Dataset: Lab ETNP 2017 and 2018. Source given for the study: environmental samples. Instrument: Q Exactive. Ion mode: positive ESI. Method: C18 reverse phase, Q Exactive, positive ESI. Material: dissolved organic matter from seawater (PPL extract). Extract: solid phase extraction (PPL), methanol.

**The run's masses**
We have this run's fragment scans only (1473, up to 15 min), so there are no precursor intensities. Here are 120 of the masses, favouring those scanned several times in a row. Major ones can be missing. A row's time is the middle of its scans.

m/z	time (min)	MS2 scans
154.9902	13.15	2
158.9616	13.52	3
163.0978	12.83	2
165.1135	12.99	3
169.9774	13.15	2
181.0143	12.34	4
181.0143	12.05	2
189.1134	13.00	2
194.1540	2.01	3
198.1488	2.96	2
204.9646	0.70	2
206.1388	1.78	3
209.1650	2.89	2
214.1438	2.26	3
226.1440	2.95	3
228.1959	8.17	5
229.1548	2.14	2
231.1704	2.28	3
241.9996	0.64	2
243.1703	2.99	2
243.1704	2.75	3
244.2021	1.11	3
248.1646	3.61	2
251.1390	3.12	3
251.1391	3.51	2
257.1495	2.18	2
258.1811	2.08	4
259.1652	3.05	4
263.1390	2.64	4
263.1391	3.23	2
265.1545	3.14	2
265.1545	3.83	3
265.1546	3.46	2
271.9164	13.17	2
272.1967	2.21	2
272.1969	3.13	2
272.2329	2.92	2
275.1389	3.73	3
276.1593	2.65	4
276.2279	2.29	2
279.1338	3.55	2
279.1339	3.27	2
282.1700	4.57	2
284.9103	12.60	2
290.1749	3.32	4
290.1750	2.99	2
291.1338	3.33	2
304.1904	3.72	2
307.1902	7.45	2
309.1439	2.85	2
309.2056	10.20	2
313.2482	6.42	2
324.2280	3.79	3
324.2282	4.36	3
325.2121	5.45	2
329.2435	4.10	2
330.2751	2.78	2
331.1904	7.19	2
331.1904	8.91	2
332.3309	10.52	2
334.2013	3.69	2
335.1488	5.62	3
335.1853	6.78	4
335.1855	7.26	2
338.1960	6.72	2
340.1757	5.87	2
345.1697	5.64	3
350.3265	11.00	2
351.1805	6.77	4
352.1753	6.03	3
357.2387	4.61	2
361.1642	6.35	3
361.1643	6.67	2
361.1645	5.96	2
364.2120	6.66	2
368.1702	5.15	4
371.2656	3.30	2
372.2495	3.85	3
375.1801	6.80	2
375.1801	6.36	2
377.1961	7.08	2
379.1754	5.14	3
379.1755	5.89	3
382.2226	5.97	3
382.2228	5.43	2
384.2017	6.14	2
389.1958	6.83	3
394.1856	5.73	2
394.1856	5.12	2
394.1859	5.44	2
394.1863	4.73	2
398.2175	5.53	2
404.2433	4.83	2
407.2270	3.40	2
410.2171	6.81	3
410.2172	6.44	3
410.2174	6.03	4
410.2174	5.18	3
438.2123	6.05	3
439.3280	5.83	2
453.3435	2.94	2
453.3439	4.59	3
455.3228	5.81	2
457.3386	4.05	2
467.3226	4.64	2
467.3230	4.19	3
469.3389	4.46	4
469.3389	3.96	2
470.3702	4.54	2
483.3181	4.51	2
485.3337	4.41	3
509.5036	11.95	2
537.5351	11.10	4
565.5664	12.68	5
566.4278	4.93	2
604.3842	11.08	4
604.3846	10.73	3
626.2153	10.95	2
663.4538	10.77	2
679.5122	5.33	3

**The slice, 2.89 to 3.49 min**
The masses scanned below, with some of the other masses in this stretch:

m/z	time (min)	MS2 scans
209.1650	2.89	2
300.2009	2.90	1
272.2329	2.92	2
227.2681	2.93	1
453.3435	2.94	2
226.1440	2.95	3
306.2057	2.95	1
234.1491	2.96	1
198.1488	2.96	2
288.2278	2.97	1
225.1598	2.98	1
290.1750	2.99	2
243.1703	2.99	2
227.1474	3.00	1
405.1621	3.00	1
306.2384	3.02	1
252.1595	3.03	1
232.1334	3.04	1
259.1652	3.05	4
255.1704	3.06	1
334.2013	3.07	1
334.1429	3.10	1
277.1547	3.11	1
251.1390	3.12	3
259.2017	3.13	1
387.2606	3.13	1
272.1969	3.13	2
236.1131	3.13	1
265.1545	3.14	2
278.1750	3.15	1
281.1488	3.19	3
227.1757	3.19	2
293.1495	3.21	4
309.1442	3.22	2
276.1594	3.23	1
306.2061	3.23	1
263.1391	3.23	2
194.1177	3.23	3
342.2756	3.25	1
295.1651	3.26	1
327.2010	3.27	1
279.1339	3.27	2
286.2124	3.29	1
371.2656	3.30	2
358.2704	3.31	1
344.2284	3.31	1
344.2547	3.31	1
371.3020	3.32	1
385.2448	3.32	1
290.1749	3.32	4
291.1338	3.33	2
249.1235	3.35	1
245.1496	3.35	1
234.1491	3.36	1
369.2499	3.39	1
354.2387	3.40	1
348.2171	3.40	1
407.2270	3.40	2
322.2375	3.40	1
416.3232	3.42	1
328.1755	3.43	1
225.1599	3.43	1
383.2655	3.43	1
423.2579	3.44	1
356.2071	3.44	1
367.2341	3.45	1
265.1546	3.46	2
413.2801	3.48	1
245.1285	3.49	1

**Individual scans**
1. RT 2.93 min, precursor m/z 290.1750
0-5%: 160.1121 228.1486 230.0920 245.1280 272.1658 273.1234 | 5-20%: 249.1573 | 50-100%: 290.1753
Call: Composition C17H24NO3+; not identified further. This scan alone may not settle the call.

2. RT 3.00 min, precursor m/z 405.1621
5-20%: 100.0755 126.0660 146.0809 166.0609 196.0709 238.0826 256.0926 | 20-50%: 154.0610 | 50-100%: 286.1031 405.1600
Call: Fragments with one fitting formula: 154.0610 C6H8N3O2+, 146.0809 C6H12NO3+, 126.0660 C5H8N3O+, 100.0755 C5H10NO+. Ranked ion formulas (unconfirmed): C15H25N4O9+, score 0.41.

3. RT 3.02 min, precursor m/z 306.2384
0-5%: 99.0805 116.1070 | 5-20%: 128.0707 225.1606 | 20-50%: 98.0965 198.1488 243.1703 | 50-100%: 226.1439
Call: Fragments with one fitting formula: 128.0707 C6H10NO2+, 98.0965 C6H12N+. Ranked ion formulas (unconfirmed): C14H32N3O4+, score 0.13.

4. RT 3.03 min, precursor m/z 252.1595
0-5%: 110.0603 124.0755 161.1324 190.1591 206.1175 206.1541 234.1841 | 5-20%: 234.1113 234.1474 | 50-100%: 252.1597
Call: Tentative composition C14H22NO3+.

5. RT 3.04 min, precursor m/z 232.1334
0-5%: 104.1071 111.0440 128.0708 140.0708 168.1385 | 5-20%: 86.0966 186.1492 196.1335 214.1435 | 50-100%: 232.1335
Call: Fragments with one fitting formula: 168.1385 C10H18NO+, 140.0708 C7H10NO2+, 128.0708 C6H10NO2+, 111.0440 C6H7O2+, 86.0966 C5H12N+. Commonly read as 86.0966 (leucine or isoleucine immonium), though other structures fit.

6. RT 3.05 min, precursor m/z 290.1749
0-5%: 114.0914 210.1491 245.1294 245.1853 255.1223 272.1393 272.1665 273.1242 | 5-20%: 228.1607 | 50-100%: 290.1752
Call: Tentative composition C17H24NO3+.

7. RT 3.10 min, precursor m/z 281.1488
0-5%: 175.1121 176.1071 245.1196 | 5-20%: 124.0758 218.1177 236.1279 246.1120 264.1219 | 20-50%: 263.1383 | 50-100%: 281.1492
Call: Tentative composition C14H21N2O4+.
Annotated peaks: 124.0758: C7H10NO+ (loss of C7H11NO3) | 175.1121: C12H15O+ (loss of C2H6N2O3) | 176.1071: C11H14NO+ (loss of C3H7NO3) | 218.1177: C13H16NO2+ (loss of CH5NO2) | 236.1279: C13H18NO3+ (loss of CH3NO) | 246.1120: C14H16NO3+ (loss of H2O + NH3) | 263.1383: C14H19N2O3+ (loss of H2O) | 281.1492: C14H21N2O4+ precursor

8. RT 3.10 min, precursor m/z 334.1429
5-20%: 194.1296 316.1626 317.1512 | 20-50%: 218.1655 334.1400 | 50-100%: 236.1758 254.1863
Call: Mass differences fit SO3 to 254.1863. Ranked ion formulas (unconfirmed): C13H24N3O5S+, score 0.19.

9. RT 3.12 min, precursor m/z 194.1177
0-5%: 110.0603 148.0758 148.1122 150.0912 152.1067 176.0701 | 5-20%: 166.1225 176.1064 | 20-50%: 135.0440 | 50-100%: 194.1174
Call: Composition C11H16NO2+; not identified further. This scan alone may not settle the call.
Annotated peaks: 110.0603: C6H8NO+ (loss of C5H8O) | 135.0440: C8H7O2+ (loss of C3H9N) | 148.0758: C9H10NO+ (loss of C2H6O) | 148.1122: C10H14N+ (loss of CH2O2) | 150.0912: C9H12NO+ (loss of C2H4O) | 152.1067: C9H14NO+ (loss of C2H2O) | 166.1225: C10H16NO+ (loss of CO) | 176.1064: C11H14NO+ (loss of H2O) | 194.1174: C11H16NO2+ precursor

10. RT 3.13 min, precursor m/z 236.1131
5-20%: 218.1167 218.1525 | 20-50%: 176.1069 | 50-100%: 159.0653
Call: [M+NH4]+ of C9H14O6, probably triacetin, CC(=O)OCC(COC(C)=O)OC(C)=O.
Possible structures for C9H14O6 [M+NH4]+ (probability): 0.79 triacetin, CC(=O)OCC(COC(C)=O)OC(C)=O | 0.04 1,1-diacetyloxypropan-2-yl acetate, CC(=O)OC(C)C(OC(C)=O)OC(C)=O | 0.17 none of these
Annotated peaks: 159.0653: C7H11O4+ (loss of C2H7NO2)

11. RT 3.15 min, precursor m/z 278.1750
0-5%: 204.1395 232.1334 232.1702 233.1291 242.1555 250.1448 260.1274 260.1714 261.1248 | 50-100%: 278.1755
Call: Ion C16H24NO3+, likely [M+H]+ of C16H23NO3; structure open.

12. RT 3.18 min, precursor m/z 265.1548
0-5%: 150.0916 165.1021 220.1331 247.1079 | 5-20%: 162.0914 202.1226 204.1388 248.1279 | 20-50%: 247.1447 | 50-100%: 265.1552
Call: Composition C14H21N2O3+; not identified further.
Annotated peaks: 150.0916: C9H12NO+ (loss of C5H9NO2) | 162.0914: C10H12NO+ (loss of C4H9NO2) | 165.1021: C9H13N2O+ (loss of C5H8O2) | 202.1226: C13H16NO+ (loss of CH5NO2) | 204.1388: C13H18NO+ (loss of CH3NO2) | 220.1331: C13H18NO2+ (loss of CH3NO) | 247.1447: C14H19N2O2+ (loss of H2O) | 248.1279: C14H18NO3+ (loss of NH3) | 265.1552: C14H21N2O3+ precursor

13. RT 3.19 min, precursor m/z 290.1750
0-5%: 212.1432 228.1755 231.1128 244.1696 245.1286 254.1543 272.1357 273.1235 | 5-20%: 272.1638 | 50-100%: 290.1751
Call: Composition C17H24NO3+; not identified further.
Annotated peaks: 212.1432: C15H18N+ (loss of C2H6O3) | 228.1755: C16H22N+ (loss of CH2O3) | 244.1696: C16H22NO+ (loss of CH2O2) | 254.1543: C17H20NO+ (loss of 2 H2O) | 272.1638: C17H22NO2+ (loss of H2O) | 290.1751: C17H24NO3+ precursor

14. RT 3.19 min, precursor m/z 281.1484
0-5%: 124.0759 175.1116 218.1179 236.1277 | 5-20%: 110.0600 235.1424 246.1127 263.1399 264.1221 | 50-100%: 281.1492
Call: Tentative composition C14H21N2O4+. This scan alone may not settle the call.
Annotated peaks: 110.0600: C6H8NO+ (loss of C8H13NO3) | 124.0759: C7H10NO+ (loss of C7H11NO3) | 175.1116: C12H15O+ (loss of C2H6N2O3) | 218.1179: C13H16NO2+ (loss of CH5NO2) | 236.1277: C13H18NO3+ (loss of CH3NO) | 246.1127: C14H16NO3+ (loss of H2O + NH3) | 263.1399: C14H19N2O3+ (loss of H2O) | 264.1221: C14H18NO4+ (loss of NH3) | 281.1492: C14H21N2O4+ precursor

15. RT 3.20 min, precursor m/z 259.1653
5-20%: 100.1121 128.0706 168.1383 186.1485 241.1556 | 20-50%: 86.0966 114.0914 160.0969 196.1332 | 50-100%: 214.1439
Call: Ion C12H23N2O4+, likely [M+H]+ of C12H22N2O4; structure open.
Annotated peaks: 86.0966: C5H12N+ (loss of C7H11NO4) | 100.1121: C6H14N+ (loss of C6H9NO4) | 114.0914: C6H12NO+ (loss of C6H11NO3) | 128.0706: C6H10NO2+ (loss of C6H13NO2) | 160.0969: C7H14NO3+ (loss of C5H9NO) | 168.1383: C10H18NO+ (loss of C2H5NO3) | 186.1485: C10H20NO2+ (loss of C2H3NO2) | 196.1332: C11H18NO2+ (loss of CH5NO2) | 214.1439: C11H20NO3+ (loss of CH3NO) | 241.1556: C12H21N2O3+ (loss of H2O)

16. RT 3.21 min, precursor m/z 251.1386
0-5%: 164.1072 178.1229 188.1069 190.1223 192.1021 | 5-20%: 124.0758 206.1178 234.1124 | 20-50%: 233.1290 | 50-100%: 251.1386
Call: Composition C13H19N2O3+; not identified further.
Annotated peaks: 124.0758: C7H10NO+ (loss of C6H9NO2) | 164.1072: C10H14NO+ (loss of C3H5NO2) | 178.1229: C11H16NO+ (loss of C2H3NO2) | 188.1069: C12H14NO+ (loss of CH5NO2) | 190.1223: C12H16NO+ (loss of CH3NO2) | 192.1021: C11H14NO2+ (loss of C2H5NO) | 206.1178: C12H16NO2+ (loss of CH3NO) | 233.1290: C13H17N2O2+ (loss of H2O) | 234.1124: C13H16NO3+ (loss of NH3) | 251.1386: C13H19N2O3+ precursor

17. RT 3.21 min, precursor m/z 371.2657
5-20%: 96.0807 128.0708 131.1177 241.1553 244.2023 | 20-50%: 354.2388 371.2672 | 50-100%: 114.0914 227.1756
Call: Ion C18H35N4O4+, likely [M+H]+ of C18H34N4O4; structure open.
Possible structures for C18H34N4O4 [M+H]+ (probability): 0.22 NC(=O)CCCCCNC(=O)CCCCCNC(=O)CCCCC(N)=O (in silico) | 0.78 none of these
Annotated peaks: 96.0807: C6H10N+ | 114.0914: C6H12NO+ | 128.0708: C6H10NO2+ | 131.1177: C6H15N2O+ | 227.1756: C12H23N2O2+ (loss of C6H12N2O2) | 241.1553: C12H21N2O3+ (loss of C6H14N2O) | 244.2023: C12H26N3O2+ (loss of C6H9NO2) | 354.2388: C18H32N3O4+ (loss of NH3) | 371.2672: C18H35N4O4+ precursor

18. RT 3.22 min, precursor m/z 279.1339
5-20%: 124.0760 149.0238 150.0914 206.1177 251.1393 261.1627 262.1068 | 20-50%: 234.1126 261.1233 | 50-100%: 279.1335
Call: Tentative composition C14H19N2O4+.
Annotated peaks: 124.0760: C7H10NO+ (loss of C7H9NO3) | 149.0238: C8H5O3+ (loss of C6H14N2O) | 150.0914: C9H12NO+ (loss of C5H7NO3) | 206.1177: C12H16NO2+ (loss of C2H3NO2) | 234.1126: C13H16NO3+ (loss of CH3NO) | 251.1393: C13H19N2O3+ (loss of CO) | 261.1233: C14H17N2O3+ (loss of H2O) | 262.1068: C14H16NO4+ (loss of NH3) | 279.1335: C14H19N2O4+ precursor

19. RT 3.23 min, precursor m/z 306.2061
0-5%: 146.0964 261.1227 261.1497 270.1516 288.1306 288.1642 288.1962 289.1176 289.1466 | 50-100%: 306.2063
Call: Tentative composition C18H28NO3+. This spectrum alone may not be enough to confirm it.

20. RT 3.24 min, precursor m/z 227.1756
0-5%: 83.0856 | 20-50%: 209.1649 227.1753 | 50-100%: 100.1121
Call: Composition C12H23N2O2+; not identified further.
Annotated peaks: 83.0856: C6H11+ (loss of C6H12N2O2) | 100.1121: C6H14N+ (loss of C6H9NO2) | 209.1649: C12H21N2O+ (loss of H2O) | 227.1753: C12H23N2O2+ precursor

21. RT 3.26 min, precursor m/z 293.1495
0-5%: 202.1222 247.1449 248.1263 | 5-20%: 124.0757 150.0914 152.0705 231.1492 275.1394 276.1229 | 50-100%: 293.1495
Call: Ion C15H21N2O4+, likely [M+H]+ of C15H20N2O4; structure open.
Possible structures for C15H20N2O4 [M+H]+ (probability): 0.11 Epiderstatin, CC1CC(C)C(O)=NC1=CC(=O)CC1CC(=O)N=C(O)C1 | 0.06 Bripiodionen, CC(C)C1OC(=C2C(=O)C(CC(N)=O)N=C2O)C=CC1C | 0.83 none of these
Annotated peaks: 124.0757: C7H10NO+ (loss of C8H11NO3) | 150.0914: C9H12NO+ (loss of C6H9NO3) | 152.0705: C8H10NO2+ (loss of C7H11NO2) | 202.1222: C13H16NO+ (loss of C2H5NO3) | 231.1492: C14H19N2O+ (loss of CH2O3) | 247.1449: C14H19N2O2+ (loss of CH2O2) | 275.1394: C15H19N2O3+ (loss of H2O) | 276.1229: C15H18NO4+ (loss of NH3) | 293.1495: C15H21N2O4+ precursor

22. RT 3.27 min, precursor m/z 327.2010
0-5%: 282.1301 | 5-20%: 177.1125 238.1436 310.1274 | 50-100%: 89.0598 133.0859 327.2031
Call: [M+H]+ of C14H30O8; a weak lead is heptaethylene glycol, OCCOCCOCCOCCOCCOCCOCCO or something close to it.
Possible structures for C14H30O8 [M+H]+ (probability): 0.14 heptaethylene glycol, OCCOCCOCCOCCOCCOCCOCCO | 0.86 none of these
Annotated peaks: 89.0598: C4H9O2+ | 133.0859: C6H13O3+ (loss of C8H18O5) | 177.1125: C8H17O4+ (loss of C6H14O4) | 327.2031: C14H31O8+ precursor

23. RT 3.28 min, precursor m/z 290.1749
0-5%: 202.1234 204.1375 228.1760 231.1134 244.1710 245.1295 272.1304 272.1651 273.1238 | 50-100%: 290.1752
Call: Composition C17H24NO3+; not identified further. This scan alone may not settle the call.

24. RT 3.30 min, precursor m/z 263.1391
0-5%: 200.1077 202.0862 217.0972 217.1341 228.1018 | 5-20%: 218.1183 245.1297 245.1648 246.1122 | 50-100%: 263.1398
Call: Composition C14H19N2O3+; not identified further.
Annotated peaks: 200.1077: C13H14NO+ (loss of CH5NO2) | 202.0862: C12H12NO2+ (loss of C2H7NO) | 217.0972: C12H13N2O2+ (loss of C2H6O) | 217.1341: C13H17N2O+ (loss of CH2O2) | 218.1183: C13H16NO2+ (loss of CH3NO) | 228.1018: C14H14NO2+ (loss of H2O + NH3) | 246.1122: C14H16NO3+ (loss of NH3) | 263.1398: C14H19N2O3+ precursor

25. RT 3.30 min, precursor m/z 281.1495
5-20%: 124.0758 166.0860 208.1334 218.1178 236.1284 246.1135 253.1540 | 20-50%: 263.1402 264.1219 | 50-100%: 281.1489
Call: Composition C14H21N2O4+; not identified further.
Annotated peaks: 124.0758: C7H10NO+ (loss of C7H11NO3) | 166.0860: C9H12NO2+ (loss of C5H9NO2) | 208.1334: C12H18NO2+ (loss of C2H3NO2) | 218.1178: C13H16NO2+ (loss of CH5NO2) | 236.1284: C13H18NO3+ (loss of CH3NO) | 253.1540: C13H21N2O3+ (loss of CO) | 281.1489: C14H21N2O4+ precursor

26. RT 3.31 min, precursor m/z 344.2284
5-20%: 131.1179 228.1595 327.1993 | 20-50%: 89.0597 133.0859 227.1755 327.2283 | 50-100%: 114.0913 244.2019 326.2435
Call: Appears at about the same time as scan 22, and the two masses fit one molecule, C14H30O8, as [M+H]+ there and [M+NH4]+ here. So this ion is probably C14H34NO8+.

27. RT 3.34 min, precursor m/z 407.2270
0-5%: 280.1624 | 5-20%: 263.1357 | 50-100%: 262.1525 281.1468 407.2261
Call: Ion C18H32N4NaO5+, likely [M+Na]+ of C18H32N4O5; structure open. This ion alone may not settle the call.
Annotated peaks: 262.1525: C12H21N3NaO2+ (loss of C6H11NO3) | 280.1624: C12H23N3NaO3+ (loss of C6H9NO2) | 281.1468: C12H22N2NaO4+ (loss of C6H10N2O) | 407.2261: C18H32N4NaO5+ precursor

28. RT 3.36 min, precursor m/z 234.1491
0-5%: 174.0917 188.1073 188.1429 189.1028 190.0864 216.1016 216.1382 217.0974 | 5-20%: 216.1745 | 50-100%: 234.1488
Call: Composition C14H20NO2+; not identified further.

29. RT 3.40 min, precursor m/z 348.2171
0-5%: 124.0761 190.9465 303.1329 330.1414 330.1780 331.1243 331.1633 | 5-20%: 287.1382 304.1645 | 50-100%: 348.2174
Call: Tentative composition C20H30NO4+. This scan alone may not settle the call.

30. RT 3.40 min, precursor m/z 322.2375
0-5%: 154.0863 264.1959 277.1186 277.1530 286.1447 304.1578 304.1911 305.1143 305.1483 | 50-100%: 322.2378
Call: Tentative composition C19H32NO3+. This spectrum alone may not be enough to confirm it.

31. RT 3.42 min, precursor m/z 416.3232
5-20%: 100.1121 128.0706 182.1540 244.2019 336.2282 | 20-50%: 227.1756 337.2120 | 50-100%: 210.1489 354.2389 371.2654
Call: Mass differences fit C2H7N to 371.2654. Fragments with one fitting formula: 128.0706 C6H10NO2+, 100.1121 C6H14N+.

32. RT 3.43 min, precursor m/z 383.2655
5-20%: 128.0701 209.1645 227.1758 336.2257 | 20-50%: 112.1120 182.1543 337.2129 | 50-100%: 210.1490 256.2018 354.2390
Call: Ion C19H35N4O4+, likely [M+H]+ of C19H34N4O4; structure open.
Annotated peaks: 112.1120: C7H14N+ | 128.0701: C6H10NO2+ | 182.1543: C11H20NO+ | 209.1645: C12H21N2O+ (loss of C7H14N2O3) | 210.1490: C12H20NO2+ (loss of C7H15N3O2) | 227.1758: C12H23N2O2+ (loss of C7H12N2O2) | 256.2018: C13H26N3O2+ (loss of C6H9NO2) | 337.2129: C18H29N2O4+ (loss of CH6N2) | 354.2390: C18H32N3O4+ (loss of CH3N)

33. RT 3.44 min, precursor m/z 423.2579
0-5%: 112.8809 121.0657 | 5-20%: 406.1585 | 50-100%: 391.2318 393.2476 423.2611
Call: Mass differences fit CH2O to 393.2476, CH4O to 391.2318. Ranked ion formulas (unconfirmed): C20H39O9+, score 0.12.

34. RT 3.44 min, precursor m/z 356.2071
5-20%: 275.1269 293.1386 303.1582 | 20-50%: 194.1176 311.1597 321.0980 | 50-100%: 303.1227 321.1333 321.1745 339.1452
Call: Tentative composition C18H30NO6+.

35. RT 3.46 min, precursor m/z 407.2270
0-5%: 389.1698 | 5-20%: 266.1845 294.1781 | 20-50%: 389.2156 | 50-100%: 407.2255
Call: Tentative composition C18H32N4NaO5+.
Annotated peaks: 266.1845: C12H25N3NaO2+ (loss of C6H7NO3) | 294.1781: C13H25N3NaO3+ (loss of C5H7NO2) | 389.2156: C18H30N4NaO4+ (loss of H2O) | 407.2255: C18H32N4NaO5+ precursor

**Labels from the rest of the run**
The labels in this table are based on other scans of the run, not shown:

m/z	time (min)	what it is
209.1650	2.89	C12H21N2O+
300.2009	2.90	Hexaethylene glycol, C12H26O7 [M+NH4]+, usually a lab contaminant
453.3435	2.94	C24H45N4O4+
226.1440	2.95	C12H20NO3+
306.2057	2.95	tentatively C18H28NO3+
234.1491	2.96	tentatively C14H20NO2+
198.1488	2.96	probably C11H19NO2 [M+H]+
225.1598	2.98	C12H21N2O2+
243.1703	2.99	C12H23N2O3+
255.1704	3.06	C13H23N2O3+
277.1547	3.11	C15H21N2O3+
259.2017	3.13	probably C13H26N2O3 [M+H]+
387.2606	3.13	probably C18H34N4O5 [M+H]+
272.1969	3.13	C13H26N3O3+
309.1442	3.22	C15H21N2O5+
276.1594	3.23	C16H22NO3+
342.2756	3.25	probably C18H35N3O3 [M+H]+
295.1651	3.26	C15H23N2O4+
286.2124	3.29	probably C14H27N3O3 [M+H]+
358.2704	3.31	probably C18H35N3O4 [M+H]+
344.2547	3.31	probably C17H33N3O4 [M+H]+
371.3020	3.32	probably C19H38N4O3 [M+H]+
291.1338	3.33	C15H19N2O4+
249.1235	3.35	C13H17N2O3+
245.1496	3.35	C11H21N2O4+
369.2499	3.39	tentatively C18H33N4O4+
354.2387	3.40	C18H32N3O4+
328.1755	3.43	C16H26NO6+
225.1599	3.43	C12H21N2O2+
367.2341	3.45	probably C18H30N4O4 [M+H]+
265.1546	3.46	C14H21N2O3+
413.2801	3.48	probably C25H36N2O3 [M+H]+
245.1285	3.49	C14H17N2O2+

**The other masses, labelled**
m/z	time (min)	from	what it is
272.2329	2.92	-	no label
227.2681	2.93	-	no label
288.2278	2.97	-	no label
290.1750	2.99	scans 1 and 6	probably C17H24NO3+
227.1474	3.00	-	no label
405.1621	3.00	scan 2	no label
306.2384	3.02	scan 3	no label
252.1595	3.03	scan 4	tentatively C14H22NO3+
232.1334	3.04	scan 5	no label
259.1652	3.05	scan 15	probably C12H22N2O4 [M+H]+
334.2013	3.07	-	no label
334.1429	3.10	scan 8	no label
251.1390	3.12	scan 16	C13H19N2O3+
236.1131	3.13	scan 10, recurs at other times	likely triacetin, C9H14O6 [M+NH4]+ (perhaps background, or a peak's tail)
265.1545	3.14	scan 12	C14H21N2O3+
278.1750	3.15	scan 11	probably C16H23NO3 [M+H]+
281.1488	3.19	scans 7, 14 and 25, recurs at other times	tentatively C14H21N2O4+ (perhaps background, or a peak's tail)
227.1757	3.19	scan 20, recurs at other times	C12H23N2O2+ (perhaps background, or a peak's tail)
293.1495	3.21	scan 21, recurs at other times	probably C15H20N2O4 [M+H]+ (perhaps background, or a peak's tail)
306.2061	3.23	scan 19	tentatively C18H28NO3+
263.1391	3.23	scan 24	C14H19N2O3+
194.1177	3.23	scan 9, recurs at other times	probably C11H16NO2+ (perhaps background, or a peak's tail)
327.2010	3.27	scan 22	tentatively heptaethylene glycol or an isomer, C14H30O8 [M+H]+, usually a lab contaminant
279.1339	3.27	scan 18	tentatively C14H19N2O4+
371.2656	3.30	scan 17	probably C18H34N4O4 [M+H]+
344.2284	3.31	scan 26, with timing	probably [M+NH4]+ of the molecule that gives 327.2010 (tentatively heptaethylene glycol or an isomer), usually a lab contaminant
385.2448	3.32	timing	probably [M+H]+ of the molecule that gives 407.2270 (C18H32N4O5)
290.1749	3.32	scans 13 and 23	C17H24NO3+
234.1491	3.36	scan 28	probably C14H20NO2+
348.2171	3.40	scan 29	tentatively C20H30NO4+
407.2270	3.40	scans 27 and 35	probably C18H32N4O5 [M+Na]+
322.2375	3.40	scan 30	tentatively C19H32NO3+
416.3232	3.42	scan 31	no label
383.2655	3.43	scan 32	probably C19H34N4O4 [M+H]+
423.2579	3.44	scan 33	no label
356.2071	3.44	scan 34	tentatively C18H30NO6+

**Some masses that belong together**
- At 3.27 min, 2 masses probably come from one molecule, tentatively heptaethylene glycol or an isomer (C14H30O8), usually a lab contaminant: 327.2010 [M+H]+ and 344.2284 [M+NH4]+.
- At 3.40 min, 2 masses probably come from one molecule, C18H32N4O5: 407.2270 [M+Na]+ and 385.2448 [M+H]+.